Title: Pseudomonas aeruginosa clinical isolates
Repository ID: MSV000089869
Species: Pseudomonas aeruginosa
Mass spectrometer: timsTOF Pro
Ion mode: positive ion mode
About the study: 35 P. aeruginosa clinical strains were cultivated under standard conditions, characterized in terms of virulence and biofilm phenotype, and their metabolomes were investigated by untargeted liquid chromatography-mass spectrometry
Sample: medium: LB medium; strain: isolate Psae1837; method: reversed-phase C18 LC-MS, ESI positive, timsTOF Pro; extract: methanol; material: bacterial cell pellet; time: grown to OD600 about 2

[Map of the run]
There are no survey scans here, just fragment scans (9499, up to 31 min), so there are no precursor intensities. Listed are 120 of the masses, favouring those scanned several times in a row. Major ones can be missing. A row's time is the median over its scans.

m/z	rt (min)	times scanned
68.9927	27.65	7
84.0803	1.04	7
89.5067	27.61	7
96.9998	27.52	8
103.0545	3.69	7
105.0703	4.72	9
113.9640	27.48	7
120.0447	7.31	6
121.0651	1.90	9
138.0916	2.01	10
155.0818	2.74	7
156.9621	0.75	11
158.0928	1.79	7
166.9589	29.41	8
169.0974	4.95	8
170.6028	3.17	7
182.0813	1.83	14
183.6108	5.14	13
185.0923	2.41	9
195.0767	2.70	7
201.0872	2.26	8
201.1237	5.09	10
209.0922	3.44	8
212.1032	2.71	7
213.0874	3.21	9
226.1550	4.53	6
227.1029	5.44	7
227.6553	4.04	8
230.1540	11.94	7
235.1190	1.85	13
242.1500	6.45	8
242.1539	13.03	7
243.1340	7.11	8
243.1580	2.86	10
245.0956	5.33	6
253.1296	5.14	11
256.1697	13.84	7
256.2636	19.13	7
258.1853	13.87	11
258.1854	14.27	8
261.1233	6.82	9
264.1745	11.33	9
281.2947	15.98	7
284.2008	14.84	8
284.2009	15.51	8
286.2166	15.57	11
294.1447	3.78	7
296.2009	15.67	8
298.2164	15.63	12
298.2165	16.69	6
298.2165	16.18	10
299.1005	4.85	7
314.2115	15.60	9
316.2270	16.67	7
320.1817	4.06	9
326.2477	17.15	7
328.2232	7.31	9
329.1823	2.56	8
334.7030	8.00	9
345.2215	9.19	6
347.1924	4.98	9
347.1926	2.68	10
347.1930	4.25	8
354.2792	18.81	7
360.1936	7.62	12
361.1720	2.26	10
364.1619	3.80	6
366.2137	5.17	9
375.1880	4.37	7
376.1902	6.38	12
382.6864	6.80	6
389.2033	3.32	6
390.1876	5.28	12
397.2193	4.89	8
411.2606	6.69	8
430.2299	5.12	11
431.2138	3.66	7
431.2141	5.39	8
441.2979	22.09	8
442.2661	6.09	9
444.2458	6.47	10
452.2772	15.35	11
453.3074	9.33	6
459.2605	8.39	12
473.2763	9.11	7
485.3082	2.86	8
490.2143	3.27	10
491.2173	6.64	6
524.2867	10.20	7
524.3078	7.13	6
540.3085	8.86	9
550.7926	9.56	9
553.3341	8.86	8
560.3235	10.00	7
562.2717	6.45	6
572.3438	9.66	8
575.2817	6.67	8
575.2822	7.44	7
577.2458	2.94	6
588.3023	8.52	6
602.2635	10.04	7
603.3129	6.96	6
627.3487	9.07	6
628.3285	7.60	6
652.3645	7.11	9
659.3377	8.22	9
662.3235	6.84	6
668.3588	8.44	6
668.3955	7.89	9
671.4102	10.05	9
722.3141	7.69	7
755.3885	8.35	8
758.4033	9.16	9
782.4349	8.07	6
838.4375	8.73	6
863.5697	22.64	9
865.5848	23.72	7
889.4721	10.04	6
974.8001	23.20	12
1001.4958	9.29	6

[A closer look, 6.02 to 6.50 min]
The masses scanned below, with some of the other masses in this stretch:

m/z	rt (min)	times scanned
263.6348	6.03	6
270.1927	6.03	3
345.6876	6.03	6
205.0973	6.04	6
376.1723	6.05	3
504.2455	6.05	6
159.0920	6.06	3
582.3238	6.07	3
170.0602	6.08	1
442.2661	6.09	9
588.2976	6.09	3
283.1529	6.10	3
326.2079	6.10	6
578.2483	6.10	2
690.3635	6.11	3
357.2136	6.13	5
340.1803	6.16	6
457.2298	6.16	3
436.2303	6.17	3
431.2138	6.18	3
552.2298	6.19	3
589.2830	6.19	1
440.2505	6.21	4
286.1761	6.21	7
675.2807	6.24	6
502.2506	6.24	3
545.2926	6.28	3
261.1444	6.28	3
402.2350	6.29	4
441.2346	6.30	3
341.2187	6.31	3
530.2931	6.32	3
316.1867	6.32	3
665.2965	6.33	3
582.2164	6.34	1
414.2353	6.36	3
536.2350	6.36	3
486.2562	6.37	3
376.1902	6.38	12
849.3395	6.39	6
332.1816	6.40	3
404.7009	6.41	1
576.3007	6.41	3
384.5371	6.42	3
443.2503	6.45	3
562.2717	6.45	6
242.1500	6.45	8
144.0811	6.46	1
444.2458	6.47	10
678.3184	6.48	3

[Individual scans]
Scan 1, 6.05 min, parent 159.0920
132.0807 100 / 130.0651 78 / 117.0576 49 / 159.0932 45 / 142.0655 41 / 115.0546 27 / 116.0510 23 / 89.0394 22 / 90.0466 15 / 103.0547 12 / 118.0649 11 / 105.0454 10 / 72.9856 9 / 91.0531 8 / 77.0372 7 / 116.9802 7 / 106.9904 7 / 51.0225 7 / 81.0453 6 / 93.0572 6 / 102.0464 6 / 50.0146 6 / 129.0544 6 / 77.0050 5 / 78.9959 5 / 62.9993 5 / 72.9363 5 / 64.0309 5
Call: Ion C10H11N2+, likely [M+H]+ of C10H10N2; structure open. Estimated probability 0.70.
Assigned peaks:
159.0932 precursor
142.0655 C10H8N+ (loss of NH3)
132.0807 C9H10N+ (loss of HCN)
130.0651 C9H8N+ (loss of CH3N)
118.0649 C8H8N+ (loss of C2H3N)
117.0576 C8H7N+•
115.0546 C9H7+ (loss of CH4N2)
105.0454 C6H5N2+ (loss of C4H6)
103.0547 C8H7+ (loss of C2H4N2)
90.0466 C7H6+•
89.0394 C7H5+ (loss of C3H6N2)
81.0453 C4H5N2+ (loss of C6H6)
51.0225 C4H3+ (loss of C6H8N2)
Possible structures (probability):
1,2,3,4-tetrahydropyrrolo[2,3-b]indole, c1ccc2c3c([nH]c2c1)NCC3 as [M+H]+: 18%
2-amino-1-(1H-indol-3-yl)ethanol, NCC(O)c1c[nH]c2ccccc12 as [M+H-H2O]+: 3%
none of these: 79%

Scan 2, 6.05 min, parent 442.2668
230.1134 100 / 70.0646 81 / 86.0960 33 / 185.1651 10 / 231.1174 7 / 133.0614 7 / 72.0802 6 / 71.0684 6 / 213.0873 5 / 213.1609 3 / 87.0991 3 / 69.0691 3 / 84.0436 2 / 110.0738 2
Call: Ion C20H36N5O6+, likely [M+H]+ of C20H35N5O6; structure open. Estimated probability 0.99.
Assigned peaks:
230.1134 C9H16N3O4+
213.0873 C9H13N2O4+
185.1651 C10H21N2O+
133.0614 C4H9N2O3+
86.0960 C5H12N+
72.0802 C4H10N+
70.0646 C4H8N+
Possible structures for C20H35N5O6 [M+H]+ (probability):
CC(C)CC(N)C(=O)NC(C(=O)N1CCCC1C(=O)NC(CC(N)=O)C(=O)O)C(C)C (in silico): 7%
CCC(C)C(N)C(=O)NC(C(=O)N1CCCC1C(=O)NC(CC(N)=O)C(=O)O)C(C)C (in silico): 4%
none of these: 89%

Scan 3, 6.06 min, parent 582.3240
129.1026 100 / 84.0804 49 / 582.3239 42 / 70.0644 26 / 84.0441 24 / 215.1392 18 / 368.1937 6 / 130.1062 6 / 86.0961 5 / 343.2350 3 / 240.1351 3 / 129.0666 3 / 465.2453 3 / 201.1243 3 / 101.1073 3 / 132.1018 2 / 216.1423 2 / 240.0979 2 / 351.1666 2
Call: Ion C26H44N7O8+, likely [M+H]+ of C26H43N7O8; structure open. Estimated probability 0.91.
Assigned peaks:
582.3239 precursor
368.1937 C16H26N5O5+
215.1392 C10H19N2O3+
129.1026 C6H13N2O+
86.0961 C5H12N+
84.0804 C5H10N+
84.0441 C4H6NO+
70.0644 C4H8N+
Possible structures for C26H43N7O8 [M+H]+ (probability):
CC(C)C(NC(=O)C1CCCN1C(=O)C(CCCCN)NC(=O)C(CCC(N)=O)NC(=O)C1CCC(=O)N1)C(=O)O (in silico): 21%
none of these: 79%

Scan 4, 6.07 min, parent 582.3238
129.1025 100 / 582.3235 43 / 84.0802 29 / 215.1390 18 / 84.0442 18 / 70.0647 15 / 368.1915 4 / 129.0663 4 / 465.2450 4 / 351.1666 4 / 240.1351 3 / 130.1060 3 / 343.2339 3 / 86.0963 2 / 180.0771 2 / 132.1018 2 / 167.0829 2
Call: Ion C26H44N7O8+, likely [M+H]+ of C26H43N7O8; structure open. Estimated probability 0.92.
Assigned peaks:
582.3235 precursor
215.1390 C10H19N2O3+
129.1025 C6H13N2O+
129.0663 C5H9N2O2+
84.0802 C5H10N+
84.0442 C4H6NO+
70.0647 C4H8N+
Possible structures for C26H43N7O8 [M+H]+ (probability):
CC(C)C(NC(=O)C1CCCN1C(=O)C(CCCCN)NC(=O)C(CCC(N)=O)NC(=O)C1CCC(=O)N1)C(=O)O (in silico): 21%
none of these: 79%

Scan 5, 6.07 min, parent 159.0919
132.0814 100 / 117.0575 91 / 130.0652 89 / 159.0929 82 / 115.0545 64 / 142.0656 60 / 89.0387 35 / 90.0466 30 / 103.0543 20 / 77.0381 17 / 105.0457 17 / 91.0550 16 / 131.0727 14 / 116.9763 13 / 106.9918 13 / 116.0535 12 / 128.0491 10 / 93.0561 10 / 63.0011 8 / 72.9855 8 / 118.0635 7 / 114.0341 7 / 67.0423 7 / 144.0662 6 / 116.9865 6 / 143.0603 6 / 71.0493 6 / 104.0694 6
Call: Ion C10H11N2+, likely [M+H]+ of C10H10N2; structure open. Estimated probability 0.89. Class: Indoles and derivatives.
Assigned peaks:
159.0929 precursor
143.0603 C9H7N2+ (loss of CH4)
142.0656 C10H8N+ (loss of NH3)
132.0814 C9H10N+ (loss of HCN)
131.0727 C9H9N+•
130.0652 C9H8N+ (loss of CH3N)
128.0491 C9H6N+ (loss of CH5N)
117.0575 C8H7N+•
115.0545 C9H7+ (loss of CH4N2)
105.0457 C6H5N2+ (loss of C4H6)
103.0543 C8H7+ (loss of C2H4N2)
91.0550 C7H7+ (loss of C3H4N2)
90.0466 C7H6+•
89.0387 C7H5+ (loss of C3H6N2)
77.0381 C6H5+ (loss of C4H6N2)
Possible structures for C10H10N2 [M+H]+ (probability):
1,2,3,4-tetrahydropyrrolo[2,3-b]indole, c1ccc2c3c([nH]c2c1)NCC3: 39%
3-(aziridin-2-yl)-1H-indole, c1ccc2c(C3CN3)c[nH]c2c1: 10%
2-(1H-indol-3-yl)ethanimine, N=CCc1c[nH]c2ccccc12: 6%
none of these: 45%

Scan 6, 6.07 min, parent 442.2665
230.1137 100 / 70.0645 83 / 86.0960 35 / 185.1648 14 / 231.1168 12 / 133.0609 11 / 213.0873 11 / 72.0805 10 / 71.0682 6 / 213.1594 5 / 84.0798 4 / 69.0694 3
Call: Ion C20H36N5O6+, likely [M+H]+ of C20H35N5O6; structure open. Estimated probability 0.99.
Assigned peaks:
230.1137 C9H16N3O4+
213.1594 C11H21N2O2+
213.0873 C9H13N2O4+
185.1648 C10H21N2O+
133.0609 C4H9N2O3+
86.0960 C5H12N+
72.0805 C4H10N+
70.0645 C4H8N+
Possible structures for C20H35N5O6 [M+H]+ (probability):
CC(C)CC(N)C(=O)NC(C(=O)N1CCCC1C(=O)NC(CC(N)=O)C(=O)O)C(C)C (in silico): 7%
CCC(C)C(N)C(=O)NC(C(=O)N1CCCC1C(=O)NC(CC(N)=O)C(=O)O)C(C)C (in silico): 4%
none of these: 89%

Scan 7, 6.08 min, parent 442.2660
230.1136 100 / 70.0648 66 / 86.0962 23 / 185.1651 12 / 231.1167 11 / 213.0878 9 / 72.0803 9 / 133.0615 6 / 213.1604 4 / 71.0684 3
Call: Ion C20H36N5O6+, likely [M+H]+ of C20H35N5O6; structure open. Estimated probability 1.00.
Assigned peaks:
230.1136 C9H16N3O4+
213.0878 C9H13N2O4+
185.1651 C10H21N2O+
133.0615 C4H9N2O3+
86.0962 C5H12N+
72.0803 C4H10N+
70.0648 C4H8N+
Possible structures for C20H35N5O6 [M+H]+ (probability):
CC(C)CC(N)C(=O)NC(C(=O)N1CCCC1C(=O)NC(CC(N)=O)C(=O)O)C(C)C (in silico): 7%
CCC(C)C(N)C(=O)NC(C(=O)N1CCCC1C(=O)NC(CC(N)=O)C(=O)O)C(C)C (in silico): 4%
none of these: 89%

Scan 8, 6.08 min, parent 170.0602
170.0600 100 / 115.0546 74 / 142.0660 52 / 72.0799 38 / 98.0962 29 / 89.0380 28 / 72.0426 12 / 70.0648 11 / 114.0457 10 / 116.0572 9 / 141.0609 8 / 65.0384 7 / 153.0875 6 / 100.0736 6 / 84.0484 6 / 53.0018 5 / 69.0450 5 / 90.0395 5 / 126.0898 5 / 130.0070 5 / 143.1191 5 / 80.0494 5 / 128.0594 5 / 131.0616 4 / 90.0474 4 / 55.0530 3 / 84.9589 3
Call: Composition C11H8NO+; not identified further. May be an in-source fragment. Estimated probability 0.95.
Assigned peaks:
170.0600 precursor
142.0660 C10H8N+ (loss of CO)
115.0546 C9H7+ (loss of C2HNO)
114.0457 C9H6+•
89.0380 C7H5+ (loss of C4H3NO)
65.0384 C5H5+ (loss of C6H3NO)
53.0018 C3HO+ (loss of C8H7N)

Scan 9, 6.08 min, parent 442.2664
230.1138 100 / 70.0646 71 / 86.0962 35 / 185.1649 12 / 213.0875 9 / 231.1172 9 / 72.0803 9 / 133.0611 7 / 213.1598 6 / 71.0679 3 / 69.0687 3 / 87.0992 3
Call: Ion C20H36N5O6+, likely [M+H]+ of C20H35N5O6; structure open. Estimated probability 1.00.
Assigned peaks:
230.1138 C9H16N3O4+
213.1598 C11H21N2O2+
213.0875 C9H13N2O4+
185.1649 C10H21N2O+
133.0611 C4H9N2O3+
86.0962 C5H12N+
72.0803 C4H10N+
70.0646 C4H8N+
Possible structures for C20H35N5O6 [M+H]+ (probability):
CC(C)CC(N)C(=O)NC(C(=O)N1CCCC1C(=O)NC(CC(N)=O)C(=O)O)C(C)C (in silico): 7%
CCC(C)C(N)C(=O)NC(C(=O)N1CCCC1C(=O)NC(CC(N)=O)C(=O)O)C(C)C (in silico): 4%
none of these: 89%

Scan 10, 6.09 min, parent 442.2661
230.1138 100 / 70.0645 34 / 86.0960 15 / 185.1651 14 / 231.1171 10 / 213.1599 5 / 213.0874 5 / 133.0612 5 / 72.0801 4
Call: Ion C20H36N5O6+, likely [M+H]+ of C20H35N5O6; structure open. Estimated probability 0.99.
Assigned peaks:
230.1138 C9H16N3O4+
213.1599 C11H21N2O2+
213.0874 C9H13N2O4+
185.1651 C10H21N2O+
133.0612 C4H9N2O3+
86.0960 C5H12N+
70.0645 C4H8N+
Possible structures for C20H35N5O6 [M+H]+ (probability):
CC(C)CC(N)C(=O)NC(C(=O)N1CCCC1C(=O)NC(CC(N)=O)C(=O)O)C(C)C (in silico): 7%
CCC(C)C(N)C(=O)NC(C(=O)N1CCCC1C(=O)NC(CC(N)=O)C(=O)O)C(C)C (in silico): 4%
none of these: 89%

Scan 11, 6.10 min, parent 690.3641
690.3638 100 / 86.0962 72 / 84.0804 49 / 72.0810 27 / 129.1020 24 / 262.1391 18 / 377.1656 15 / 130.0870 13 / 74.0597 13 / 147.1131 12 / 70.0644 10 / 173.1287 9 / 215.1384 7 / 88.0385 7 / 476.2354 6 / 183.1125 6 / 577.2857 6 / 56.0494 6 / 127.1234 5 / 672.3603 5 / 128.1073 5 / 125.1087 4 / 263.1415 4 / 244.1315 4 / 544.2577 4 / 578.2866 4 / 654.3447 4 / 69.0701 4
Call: Ion C29H52N7O12+, likely [M+H]+ of C29H51N7O12; structure open. Estimated probability 0.92.
Assigned peaks:
690.3638 precursor
672.3603 C29H50N7O11+ (loss of H2O)
654.3447 C29H48N7O10+ (loss of 2 H2O)
544.2577 C18H38N7O12+ (loss of C11H14)
476.2354 C19H34N5O9+
244.1315 C11H14N7+
215.1384 C10H19N2O3+
183.1125 C9H15N2O2+
173.1287 C8H17N2O2+
147.1131 C6H15N2O2+
130.0870 C6H12NO2+
129.1020 C6H13N2O+
128.1073 C7H14NO+
127.1234 C7H15N2+
88.0385 C3H6NO2+
86.0962 C5H12N+
84.0804 C5H10N+
74.0597 C3H8NO+
72.0810 C4H10N+
70.0644 C4H8N+
69.0701 C5H9+
56.0494 C3H6N+

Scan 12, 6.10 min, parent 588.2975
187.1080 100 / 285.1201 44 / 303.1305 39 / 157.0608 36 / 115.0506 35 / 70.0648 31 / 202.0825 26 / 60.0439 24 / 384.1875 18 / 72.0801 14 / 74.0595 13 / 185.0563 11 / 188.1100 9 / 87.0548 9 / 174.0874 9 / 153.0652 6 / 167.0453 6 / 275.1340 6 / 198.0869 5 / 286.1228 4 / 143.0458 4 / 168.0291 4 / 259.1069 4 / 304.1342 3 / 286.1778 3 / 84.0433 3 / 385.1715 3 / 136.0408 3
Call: Ion C24H42N7O10+, likely [M+H]+ of C24H41N7O10; structure open. Estimated probability 0.94. Class: Carboxylic acids and derivatives.
Assigned peaks:
303.1305 C11H19N4O6+
285.1201 C11H17N4O5+
202.0825 C7H12N3O4+
198.0869 C8H12N3O3+
187.1080 C8H15N2O3+
185.0563 C7H9N2O4+
174.0874 C6H12N3O3+
167.0453 C7H7N2O3+
157.0608 C6H9N2O3+
153.0652 C7H9N2O2+
115.0506 C4H7N2O2+
87.0548 C3H7N2O+
74.0595 C3H8NO+
72.0801 C4H10N+
70.0648 C4H8N+
60.0439 C2H6NO+

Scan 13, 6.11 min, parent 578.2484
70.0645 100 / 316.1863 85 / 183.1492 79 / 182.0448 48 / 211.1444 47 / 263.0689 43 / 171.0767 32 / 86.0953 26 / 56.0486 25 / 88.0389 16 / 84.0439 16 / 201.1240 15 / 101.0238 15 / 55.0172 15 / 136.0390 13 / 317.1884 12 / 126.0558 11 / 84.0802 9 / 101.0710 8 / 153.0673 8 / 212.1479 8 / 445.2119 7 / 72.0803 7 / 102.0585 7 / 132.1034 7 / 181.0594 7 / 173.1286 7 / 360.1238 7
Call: Ion C23H40N5O10S+, likely [M+H]+ of C23H39N5O10S; structure open. Estimated probability 0.98. Class: Polypeptides.
Assigned peaks:
360.1238 C14H22N3O6S+
316.1863 C14H26N3O5+
211.1444 C11H19N2O2+
201.1240 C9H17N2O3+
183.1492 C10H19N2O+
182.0448 C8H8NO4+
173.1286 C8H17N2O2+
171.0767 C7H11N2O3+
136.0390 C7H6NO2+
126.0558 C6H8NO2+
101.0710 C4H9N2O+
101.0238 C4H5O3+
88.0389 C3H6NO2+
84.0802 C5H10N+
84.0439 C4H6NO+
72.0803 C4H10N+
70.0645 C4H8N+
56.0486 C3H6N+
55.0172 C3H3O+
Possible structures for C23H39N5O10S [M+H]+ (probability):
CCC(C)C(NC(=O)C1CCCN1C(=O)C(CCS(C)=O)NC(=O)C(N)CC(=O)O)C(=O)NC(CO)C(=O)O (in silico): 13%
CC(C)CC(NC(=O)C1CCCN1C(=O)C(CCS(C)=O)NC(=O)C(N)CC(=O)O)C(=O)NC(CO)C(=O)O (in silico): 3%
none of these: 84%

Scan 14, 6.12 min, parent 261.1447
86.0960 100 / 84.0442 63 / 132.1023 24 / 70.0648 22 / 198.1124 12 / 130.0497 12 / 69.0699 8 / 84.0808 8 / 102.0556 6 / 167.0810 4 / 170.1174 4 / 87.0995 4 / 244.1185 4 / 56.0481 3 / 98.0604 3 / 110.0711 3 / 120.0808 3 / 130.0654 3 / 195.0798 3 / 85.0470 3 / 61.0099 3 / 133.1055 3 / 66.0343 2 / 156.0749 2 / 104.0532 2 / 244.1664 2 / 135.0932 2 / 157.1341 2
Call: C11H20N2O5, [M+H]+: gamma-Glutamylleucine or an isomer (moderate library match). CC(C)CC(NC(=O)CCC(N)C(=O)O)C(=O)O. (Carboxylic acids and derivatives).
Assigned peaks:
244.1185 C11H18NO5+ (loss of NH3)
198.1124 C10H16NO3+ (loss of CH5NO2)
170.1174 C9H16NO2+ (loss of C2H5NO3)
132.1023 C6H14NO2+ (loss of C5H7NO3)
130.0497 C5H8NO3+ (loss of C6H13NO2)
102.0556 C4H8NO2+ (loss of C7H13NO3)
86.0960 C5H12N+ (loss of C6H9NO5)
84.0442 C4H6NO+ (loss of C7H15NO4)

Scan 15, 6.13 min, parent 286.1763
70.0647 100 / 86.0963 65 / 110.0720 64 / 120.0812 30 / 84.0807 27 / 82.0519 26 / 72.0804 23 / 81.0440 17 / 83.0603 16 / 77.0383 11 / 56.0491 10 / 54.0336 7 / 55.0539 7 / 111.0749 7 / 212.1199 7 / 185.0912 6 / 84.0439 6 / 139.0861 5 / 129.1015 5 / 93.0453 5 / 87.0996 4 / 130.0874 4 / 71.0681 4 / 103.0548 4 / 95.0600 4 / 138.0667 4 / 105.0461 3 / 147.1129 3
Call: Ion C13H24N3O4+, likely [M+H]+ of C13H23N3O4; structure open. Estimated probability 0.93.
Assigned peaks:
139.0861 C7H11N2O+ (loss of C6H13NO3)
130.0874 C6H12NO2+ (loss of C7H12N2O2)
129.1015 C6H13N2O+ (loss of C7H11NO3)
120.0812 C8H10N+ (loss of C5H14N2O4)
110.0720 C5H8N3+ (loss of C8H16O4)
93.0453 C5H5N2+ (loss of C8H19NO4)
86.0963 C5H12N+
84.0807 C5H10N+
84.0439 C4H6NO+
83.0603 C4H7N2+
81.0440 C4H5N2+
77.0383 C6H5+
72.0804 C4H10N+
70.0647 C4H8N+
56.0491 C3H6N+
55.0539 C4H7+
54.0336 C3H4N+

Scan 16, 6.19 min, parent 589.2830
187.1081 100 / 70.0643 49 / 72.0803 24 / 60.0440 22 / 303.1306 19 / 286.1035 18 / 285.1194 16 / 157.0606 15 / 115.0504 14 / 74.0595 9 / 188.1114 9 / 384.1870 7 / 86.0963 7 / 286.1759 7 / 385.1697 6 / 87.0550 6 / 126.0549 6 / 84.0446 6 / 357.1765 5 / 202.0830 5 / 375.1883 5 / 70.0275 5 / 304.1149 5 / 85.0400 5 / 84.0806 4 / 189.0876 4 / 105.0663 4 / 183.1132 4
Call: Ion C24H41N6O11+, likely [M+H]+ of C24H40N6O11; structure open. Estimated probability 0.90.
Assigned peaks:
304.1149 C11H18N3O7+
303.1306 C11H19N4O6+
286.1759 C13H24N3O4+
286.1035 C11H16N3O6+
202.0830 C7H12N3O4+
187.1081 C8H15N2O3+
183.1132 C9H15N2O2+
157.0606 C6H9N2O3+
126.0549 C6H8NO2+
115.0504 C4H7N2O2+
105.0663 C3H9N2O2+
87.0550 C3H7N2O+
86.0963 C5H12N+
85.0400 C3H5N2O+
84.0806 C5H10N+
84.0446 C4H6NO+
74.0595 C3H8NO+
72.0803 C4H10N+
70.0643 C4H8N+
60.0440 C2H6NO+

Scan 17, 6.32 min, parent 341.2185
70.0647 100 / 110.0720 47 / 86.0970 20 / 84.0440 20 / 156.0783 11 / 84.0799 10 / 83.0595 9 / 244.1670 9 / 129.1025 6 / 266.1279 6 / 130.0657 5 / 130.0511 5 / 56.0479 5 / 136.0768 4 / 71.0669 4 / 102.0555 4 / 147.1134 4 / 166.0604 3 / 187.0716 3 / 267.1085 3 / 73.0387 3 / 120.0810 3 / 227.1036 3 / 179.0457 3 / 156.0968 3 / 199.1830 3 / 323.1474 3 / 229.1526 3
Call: Ion C16H29N4O4+, likely [M+H]+ of C16H28N4O4; structure open. Estimated probability 0.96.
Assigned peaks:
136.0768 C8H10NO+
130.0657 C9H8N+
129.1025 C6H13N2O+
110.0720 C5H8N3+
86.0970 C5H12N+
84.0799 C5H10N+
84.0440 C4H6NO+
70.0647 C4H8N+

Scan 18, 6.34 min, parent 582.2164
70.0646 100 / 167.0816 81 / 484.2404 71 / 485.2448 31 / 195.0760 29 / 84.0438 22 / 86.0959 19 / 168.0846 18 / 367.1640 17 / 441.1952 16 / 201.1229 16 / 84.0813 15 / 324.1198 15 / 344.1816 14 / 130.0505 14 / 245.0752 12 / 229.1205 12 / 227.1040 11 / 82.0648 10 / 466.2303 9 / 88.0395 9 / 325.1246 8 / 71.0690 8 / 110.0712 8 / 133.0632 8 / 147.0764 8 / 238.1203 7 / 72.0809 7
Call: Ion C21H37N5O12P+, likely [M+H]+ of C21H36N5O12P; structure open. Estimated probability 0.91.
Assigned peaks:
484.2404 C21H34N5O8+ (loss of H3PO4)
367.1640 C14H28N2O7P+
344.1816 C15H26N3O6+
325.1246 C11H21N2O9+
238.1203 C9H21NO4P+
229.1205 C8H22O5P+
201.1229 C9H17N2O3+
195.0760 C9H11N2O3+
167.0816 C8H11N2O2+
147.0764 C5H11N2O3+
130.0505 C5H8NO3+
110.0712 C5H8N3+
88.0395 C3H6NO2+
86.0959 C5H12N+
84.0813 C5H10N+
84.0438 C4H6NO+
82.0648 C5H8N+
72.0809 C4H10N+
70.0646 C4H8N+

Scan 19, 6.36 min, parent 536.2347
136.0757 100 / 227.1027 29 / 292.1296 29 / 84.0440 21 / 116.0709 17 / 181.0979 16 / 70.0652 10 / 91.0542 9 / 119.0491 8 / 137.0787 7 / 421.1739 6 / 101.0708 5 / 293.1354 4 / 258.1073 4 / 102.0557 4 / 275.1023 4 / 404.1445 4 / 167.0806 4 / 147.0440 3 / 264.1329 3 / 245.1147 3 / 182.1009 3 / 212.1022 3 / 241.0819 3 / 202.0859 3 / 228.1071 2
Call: Ion C24H34N5O9+, likely [M+H]+ of C24H33N5O9; structure open. Estimated probability 0.97.
Assigned peaks:
292.1296 C14H18N3O4+
227.1027 C10H15N2O4+
181.0979 C9H13N2O2+
136.0757 C8H10NO+
119.0491 C8H7O+
116.0709 C5H10NO2+
102.0557 C4H8NO2+
101.0708 C4H9N2O+
91.0542 C7H7+
84.0440 C4H6NO+
70.0652 C4H8N+
Possible structures for C24H33N5O9 [M+H]+ (probability):
NC(=O)CCC(NC(=O)C(N)Cc1ccc(O)cc1)C(=O)NC(CCC(=O)O)C(=O)N1CCCC1C(=O)O (in silico): 23%
none of these: 77%

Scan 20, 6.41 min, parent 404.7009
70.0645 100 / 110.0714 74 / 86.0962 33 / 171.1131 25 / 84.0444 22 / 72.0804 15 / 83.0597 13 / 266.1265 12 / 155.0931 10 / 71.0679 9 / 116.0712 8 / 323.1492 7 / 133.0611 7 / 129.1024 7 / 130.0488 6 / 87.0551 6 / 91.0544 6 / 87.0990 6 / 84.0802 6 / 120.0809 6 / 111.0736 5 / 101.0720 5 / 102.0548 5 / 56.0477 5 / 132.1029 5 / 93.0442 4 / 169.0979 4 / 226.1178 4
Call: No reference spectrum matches. No confident formula. Low-mass fragments fit 171.1131 C8H15N2O2+, 155.0931 C6H11N4O+, 129.1024 C6H13N2O+, 120.0809 C8H10N+, 116.0712 C5H10NO2+, 110.0714 C5H8N3+, 102.0548 C4H8NO2+, 91.0544 C7H7+, 87.0551 C3H7N2O+, 86.0962 C5H12N+, 84.0802 C5H10N+, 84.0444 C4H6NO+, 72.0804 C4H10N+, 70.0645 C4H8N+. Commonly read as 110.0714 (histidine immonium), 86.0962 (leucine or isoleucine immonium), 84.0444 (glutamate or glutamine fragment), though other structures fit.

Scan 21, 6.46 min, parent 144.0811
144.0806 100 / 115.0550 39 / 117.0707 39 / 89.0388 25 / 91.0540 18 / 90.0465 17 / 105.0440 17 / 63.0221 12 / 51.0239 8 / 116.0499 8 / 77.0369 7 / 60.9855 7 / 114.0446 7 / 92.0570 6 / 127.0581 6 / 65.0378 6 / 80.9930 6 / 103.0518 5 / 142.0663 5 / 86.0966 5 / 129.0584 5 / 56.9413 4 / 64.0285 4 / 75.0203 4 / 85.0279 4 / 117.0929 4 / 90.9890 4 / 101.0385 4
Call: Composition C10H10N+; not identified further. Estimated probability 0.98.
Assigned peaks:
144.0806 precursor
129.0584 C9H7N+•
117.0707 C9H9+ (loss of HCN)
116.0499 C8H6N+ (loss of C2H4)
115.0550 C9H7+ (loss of CH3N)
101.0385 C8H5+ (loss of C2H5N)
91.0540 C7H7+ (loss of C3H3N)
90.0465 C7H6+•
89.0388 C7H5+ (loss of C3H5N)
65.0378 C5H5+ (loss of C5H5N)
63.0221 C5H3+ (loss of C5H7N)
51.0239 C4H3+ (loss of C6H7N)

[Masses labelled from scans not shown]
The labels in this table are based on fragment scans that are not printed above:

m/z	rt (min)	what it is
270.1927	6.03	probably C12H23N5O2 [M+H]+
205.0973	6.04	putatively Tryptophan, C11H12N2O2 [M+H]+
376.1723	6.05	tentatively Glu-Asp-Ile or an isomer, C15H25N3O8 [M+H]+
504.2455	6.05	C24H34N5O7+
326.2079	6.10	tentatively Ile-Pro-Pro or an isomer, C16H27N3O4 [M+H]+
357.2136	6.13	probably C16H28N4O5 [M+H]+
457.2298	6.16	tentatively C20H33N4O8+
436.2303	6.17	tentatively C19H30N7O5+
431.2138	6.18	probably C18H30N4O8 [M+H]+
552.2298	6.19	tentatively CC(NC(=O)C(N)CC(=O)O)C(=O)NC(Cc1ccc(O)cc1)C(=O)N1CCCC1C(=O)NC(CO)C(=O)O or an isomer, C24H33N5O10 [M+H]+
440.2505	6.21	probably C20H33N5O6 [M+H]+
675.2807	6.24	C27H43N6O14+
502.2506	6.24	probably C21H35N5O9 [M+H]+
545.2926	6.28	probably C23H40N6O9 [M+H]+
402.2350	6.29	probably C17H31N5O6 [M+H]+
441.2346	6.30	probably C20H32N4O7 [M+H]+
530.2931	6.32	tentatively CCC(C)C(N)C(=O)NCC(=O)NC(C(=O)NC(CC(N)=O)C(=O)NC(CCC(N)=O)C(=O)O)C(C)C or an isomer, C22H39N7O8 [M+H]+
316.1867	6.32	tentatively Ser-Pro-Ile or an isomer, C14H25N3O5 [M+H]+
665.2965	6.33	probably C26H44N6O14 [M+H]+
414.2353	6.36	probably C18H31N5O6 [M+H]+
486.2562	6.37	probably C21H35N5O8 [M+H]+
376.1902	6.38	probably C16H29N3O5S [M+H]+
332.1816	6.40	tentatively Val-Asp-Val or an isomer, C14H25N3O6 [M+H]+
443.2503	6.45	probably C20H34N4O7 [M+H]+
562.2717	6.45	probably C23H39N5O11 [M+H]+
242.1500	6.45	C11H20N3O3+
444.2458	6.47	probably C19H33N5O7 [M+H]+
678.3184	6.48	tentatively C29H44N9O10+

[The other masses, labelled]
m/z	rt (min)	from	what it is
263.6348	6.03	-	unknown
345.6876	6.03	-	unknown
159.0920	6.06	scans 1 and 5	probably C10H10N2 [M+H]+
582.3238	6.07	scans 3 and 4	probably C26H43N7O8 [M+H]+
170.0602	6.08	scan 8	C11H8NO+
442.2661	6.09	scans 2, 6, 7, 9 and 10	probably C20H35N5O6 [M+H]+
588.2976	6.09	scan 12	probably C24H41N7O10 [M+H]+
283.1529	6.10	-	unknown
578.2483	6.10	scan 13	probably C23H39N5O10S [M+H]+
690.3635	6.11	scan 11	probably C29H51N7O12 [M+H]+
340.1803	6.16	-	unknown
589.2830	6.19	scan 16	probably C24H40N6O11 [M+H]+
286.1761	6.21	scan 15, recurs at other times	probably C13H23N3O4 [M+H]+ (perhaps background, or a peak's tail)
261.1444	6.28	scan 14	tentatively gamma-Glutamylleucine or an isomer, C11H20N2O5 [M+H]+
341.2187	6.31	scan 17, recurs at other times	probably C16H28N4O4 [M+H]+ (perhaps background, or a peak's tail)
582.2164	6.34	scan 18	probably C21H36N5O12P [M+H]+
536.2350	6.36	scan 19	probably C24H33N5O9 [M+H]+
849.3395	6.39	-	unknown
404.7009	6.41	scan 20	unknown
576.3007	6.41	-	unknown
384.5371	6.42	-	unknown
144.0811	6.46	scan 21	C10H10N+